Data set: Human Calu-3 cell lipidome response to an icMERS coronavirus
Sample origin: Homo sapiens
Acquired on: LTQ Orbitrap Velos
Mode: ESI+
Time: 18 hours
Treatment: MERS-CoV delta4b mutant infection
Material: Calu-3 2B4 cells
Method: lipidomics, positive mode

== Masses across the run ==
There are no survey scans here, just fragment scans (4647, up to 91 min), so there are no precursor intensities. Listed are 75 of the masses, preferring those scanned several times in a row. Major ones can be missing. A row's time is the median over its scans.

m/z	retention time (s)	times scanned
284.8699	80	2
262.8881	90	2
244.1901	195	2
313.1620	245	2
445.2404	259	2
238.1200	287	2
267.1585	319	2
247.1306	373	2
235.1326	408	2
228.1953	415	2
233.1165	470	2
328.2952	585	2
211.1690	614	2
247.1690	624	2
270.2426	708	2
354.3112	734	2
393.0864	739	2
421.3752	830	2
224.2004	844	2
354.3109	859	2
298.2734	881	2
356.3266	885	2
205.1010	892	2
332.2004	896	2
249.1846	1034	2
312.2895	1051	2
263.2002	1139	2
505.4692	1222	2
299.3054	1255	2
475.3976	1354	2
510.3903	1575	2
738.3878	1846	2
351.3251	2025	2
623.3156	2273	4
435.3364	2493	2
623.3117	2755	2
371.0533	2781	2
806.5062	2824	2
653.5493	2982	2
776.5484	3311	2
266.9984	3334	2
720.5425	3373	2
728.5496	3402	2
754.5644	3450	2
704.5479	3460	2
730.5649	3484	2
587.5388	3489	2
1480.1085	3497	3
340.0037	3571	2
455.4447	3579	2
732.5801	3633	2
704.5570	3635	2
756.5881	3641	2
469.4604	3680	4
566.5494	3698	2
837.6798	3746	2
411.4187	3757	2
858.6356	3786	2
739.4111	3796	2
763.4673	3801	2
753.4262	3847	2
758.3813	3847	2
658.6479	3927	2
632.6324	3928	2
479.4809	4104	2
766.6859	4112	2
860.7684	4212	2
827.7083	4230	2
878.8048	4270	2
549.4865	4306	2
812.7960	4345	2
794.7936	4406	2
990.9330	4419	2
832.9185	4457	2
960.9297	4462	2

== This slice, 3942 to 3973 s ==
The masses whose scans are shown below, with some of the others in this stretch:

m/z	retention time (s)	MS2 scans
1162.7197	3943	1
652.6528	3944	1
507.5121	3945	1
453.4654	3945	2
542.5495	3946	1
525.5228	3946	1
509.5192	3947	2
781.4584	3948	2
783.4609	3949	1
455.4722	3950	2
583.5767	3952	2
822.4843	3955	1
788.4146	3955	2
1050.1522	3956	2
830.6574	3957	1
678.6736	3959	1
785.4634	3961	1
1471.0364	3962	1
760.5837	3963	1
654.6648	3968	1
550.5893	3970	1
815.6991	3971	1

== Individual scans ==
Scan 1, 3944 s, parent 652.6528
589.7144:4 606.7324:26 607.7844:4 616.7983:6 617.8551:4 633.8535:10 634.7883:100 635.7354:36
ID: Likely inorganic or metal-containing ion.

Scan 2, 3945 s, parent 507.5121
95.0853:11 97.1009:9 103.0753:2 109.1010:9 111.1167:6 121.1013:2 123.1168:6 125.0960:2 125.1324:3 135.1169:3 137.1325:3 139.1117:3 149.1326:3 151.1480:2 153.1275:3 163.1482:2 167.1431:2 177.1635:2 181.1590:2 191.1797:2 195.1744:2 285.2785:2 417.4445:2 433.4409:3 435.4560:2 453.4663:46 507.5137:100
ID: Ion formula probably C34H67O2+.
Assigned peaks: 507.5137 C34H67O2+ precursor; 453.4663 C30H61O2+ (C4H6 lost); 433.4409 C30H57O+ (C4H10O lost); 195.1744 C13H23O+; 181.1590 C12H21O+; 167.1431 C11H19O+; 163.1482 C12H19+; 153.1275 C10H17O+; 149.1326 C11H17+; 139.1117 C9H15O+; 137.1325 C10H17+; 135.1169 C10H15+; 125.1324 C9H17+; 125.0960 C8H13O+; 123.1168 C9H15+; 111.1167 C8H15+; 109.1010 C8H13+; 97.1009 C7H13+; 95.0853 C7H11+

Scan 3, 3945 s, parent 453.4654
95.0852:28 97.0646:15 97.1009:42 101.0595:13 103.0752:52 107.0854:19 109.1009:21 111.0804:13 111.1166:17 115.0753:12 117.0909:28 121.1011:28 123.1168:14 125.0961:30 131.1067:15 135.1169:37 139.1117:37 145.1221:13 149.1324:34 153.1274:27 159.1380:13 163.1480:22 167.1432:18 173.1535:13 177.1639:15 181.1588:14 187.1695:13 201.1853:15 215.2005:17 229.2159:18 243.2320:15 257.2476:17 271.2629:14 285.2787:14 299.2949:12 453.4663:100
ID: Ion formula probably C30H61O2+. Likely class: Fatty Acyls.
Assigned peaks: 453.4663 C30H61O2+ precursor; 299.2949 C19H39O2+; 285.2787 C18H37O2+; 271.2629 C17H35O2+; 257.2476 C16H33O2+; 243.2320 C15H31O2+; 229.2159 C14H29O2+; 215.2005 C13H27O2+; 201.1853 C12H25O2+; 187.1695 C11H23O2+; 181.1588 C12H21O+; 177.1639 C13H21+; 173.1535 C10H21O2+; 167.1432 C11H19O+; 163.1480 C12H19+; 159.1380 C9H19O2+; 153.1274 C10H17O+; 149.1324 C11H17+; 145.1221 C8H17O2+; 139.1117 C9H15O+; 135.1169 C10H15+; 131.1067 C7H15O2+; 125.0961 C8H13O+; 123.1168 C9H15+; 121.1011 C9H13+; 117.0909 C6H13O2+; 115.0753 C6H11O2+; 111.1166 C8H15+; 111.0804 C7H11O+; 109.1009 C8H13+; 107.0854 C8H11+; 103.0752 C5H11O2+; 101.0595 C5H9O2+; 97.1009 C7H13+; 97.0646 C6H9O+; 95.0852 C7H11+

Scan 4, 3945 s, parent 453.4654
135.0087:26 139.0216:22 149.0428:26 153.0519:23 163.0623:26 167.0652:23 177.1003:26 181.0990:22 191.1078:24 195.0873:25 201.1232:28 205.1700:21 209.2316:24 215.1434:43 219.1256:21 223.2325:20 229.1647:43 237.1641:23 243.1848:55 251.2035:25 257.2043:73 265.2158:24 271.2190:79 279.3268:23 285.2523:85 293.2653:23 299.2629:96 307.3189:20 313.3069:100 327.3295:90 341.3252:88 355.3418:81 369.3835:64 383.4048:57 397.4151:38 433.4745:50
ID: Ion formula probably C30H61O2+. Some main peaks are unassigned, so the spectrum may be mixed.

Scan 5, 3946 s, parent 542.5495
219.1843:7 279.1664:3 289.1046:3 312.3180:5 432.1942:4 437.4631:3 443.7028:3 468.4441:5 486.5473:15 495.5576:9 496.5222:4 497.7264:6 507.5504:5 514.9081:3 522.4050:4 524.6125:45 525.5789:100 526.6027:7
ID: Ion formula probably C34H72NO3+. This scan alone may not settle the call. Some main peaks are unassigned, so the spectrum may be mixed.

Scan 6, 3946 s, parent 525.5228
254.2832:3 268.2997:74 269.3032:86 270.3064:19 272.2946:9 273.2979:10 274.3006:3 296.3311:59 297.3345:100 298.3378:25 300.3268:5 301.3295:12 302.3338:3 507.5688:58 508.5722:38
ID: Ion formula probably C34H69O3+. This ion alone may not settle the call.

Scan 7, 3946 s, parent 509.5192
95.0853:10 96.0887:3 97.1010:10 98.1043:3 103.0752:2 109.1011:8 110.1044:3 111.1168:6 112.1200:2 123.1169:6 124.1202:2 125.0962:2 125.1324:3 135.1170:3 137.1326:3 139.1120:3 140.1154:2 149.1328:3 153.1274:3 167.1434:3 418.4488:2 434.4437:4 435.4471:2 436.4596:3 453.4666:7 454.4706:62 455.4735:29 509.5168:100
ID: By mass alone: 139.1120 C9H15O+, 135.1170 C10H15+, 123.1169 C9H15+, 111.1168 C8H15+, 109.1011 C8H13+, 97.1010 C7H13+, 95.0853 C7H11+. No formula scored well. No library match.

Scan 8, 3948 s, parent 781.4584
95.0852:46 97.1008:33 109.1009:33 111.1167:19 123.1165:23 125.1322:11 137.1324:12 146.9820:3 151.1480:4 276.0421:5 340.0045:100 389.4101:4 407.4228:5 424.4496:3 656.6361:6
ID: By mass alone: 137.1324 C10H17+, 125.1322 C9H17+, 123.1165 C9H15+, 111.1167 C8H15+, 109.1009 C8H13+, 97.1008 C7H13+, 95.0852 C7H11+. No formula scored well. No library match.

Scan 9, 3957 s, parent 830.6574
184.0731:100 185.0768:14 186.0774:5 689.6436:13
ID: The ion is C47H93NO8P+. Likely class: Glycerophospholipids.
Assigned peaks: 689.6436 C45H85O4+; 184.0731 C5H15NO4P+

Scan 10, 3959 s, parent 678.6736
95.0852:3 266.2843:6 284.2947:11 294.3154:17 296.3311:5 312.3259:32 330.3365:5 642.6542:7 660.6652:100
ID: Likely formula C44H87NO3 ([M+H]+, ion C44H88NO3+). Likely class: Sphingolipids.
Assigned peaks: 660.6652 C44H86NO2+ (H2O lost); 642.6542 C44H84NO+ (2 H2O lost); 330.3365 C20H44NO2+; 312.3259 C20H42NO+; 296.3311 C20H42N+; 294.3154 C20H40N+; 284.2947 C18H38NO+; 266.2843 C18H36N+

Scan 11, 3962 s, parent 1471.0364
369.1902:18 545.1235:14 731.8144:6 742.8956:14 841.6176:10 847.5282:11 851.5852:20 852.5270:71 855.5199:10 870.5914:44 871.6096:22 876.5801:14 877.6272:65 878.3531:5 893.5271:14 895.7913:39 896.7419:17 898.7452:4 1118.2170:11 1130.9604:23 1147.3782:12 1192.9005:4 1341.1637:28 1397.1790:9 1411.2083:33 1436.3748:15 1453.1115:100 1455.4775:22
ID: Ion formula probably C81H150NO17P2+. Some main peaks are unassigned, so the spectrum may be mixed.

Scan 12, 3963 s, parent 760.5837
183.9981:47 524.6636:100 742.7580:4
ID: Ion formula probably C42H83NO8P+. This scan alone may not settle the call. Some main peaks are unassigned, so the spectrum may be mixed.

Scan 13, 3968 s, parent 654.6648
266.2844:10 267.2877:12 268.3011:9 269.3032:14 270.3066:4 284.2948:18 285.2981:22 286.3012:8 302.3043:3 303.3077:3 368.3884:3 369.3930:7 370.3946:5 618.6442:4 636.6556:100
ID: Ion formula probably C42H86NO3+. What was isolated is the M+2 isotope of that ion.

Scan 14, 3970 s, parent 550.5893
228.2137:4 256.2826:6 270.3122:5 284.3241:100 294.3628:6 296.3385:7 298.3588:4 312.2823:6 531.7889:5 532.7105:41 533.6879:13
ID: Ion formula probably C37H76NO+. This scan alone may not settle the call.

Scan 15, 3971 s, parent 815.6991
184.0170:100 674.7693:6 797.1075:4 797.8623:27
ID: Ion formula probably C47H96N2O6P+.

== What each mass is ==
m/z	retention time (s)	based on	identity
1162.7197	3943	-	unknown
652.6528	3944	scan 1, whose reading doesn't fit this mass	unknown
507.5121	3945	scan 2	tentatively C34H67O2+
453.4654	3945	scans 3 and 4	tentatively C30H61O2+
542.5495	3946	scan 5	tentatively C34H72NO3+ (the spectrum may be mixed)
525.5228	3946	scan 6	tentatively C34H69O3+
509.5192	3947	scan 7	unknown
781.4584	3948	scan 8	unknown
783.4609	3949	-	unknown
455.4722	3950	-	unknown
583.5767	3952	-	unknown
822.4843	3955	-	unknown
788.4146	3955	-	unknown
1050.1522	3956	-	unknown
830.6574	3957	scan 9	C47H93NO8P+
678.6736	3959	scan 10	probably C44H87NO3 [M+H]+
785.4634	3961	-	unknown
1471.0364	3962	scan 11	tentatively C81H150NO17P2+ (the spectrum may be mixed)
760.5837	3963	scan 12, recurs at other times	tentatively C42H83NO8P+ (the spectrum may be mixed) (perhaps background, or a peak's tail)
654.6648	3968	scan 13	perhaps an isotope peak of C42H86NO3+
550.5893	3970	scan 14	tentatively C37H76NO+
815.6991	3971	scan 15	tentatively C47H96N2O6P+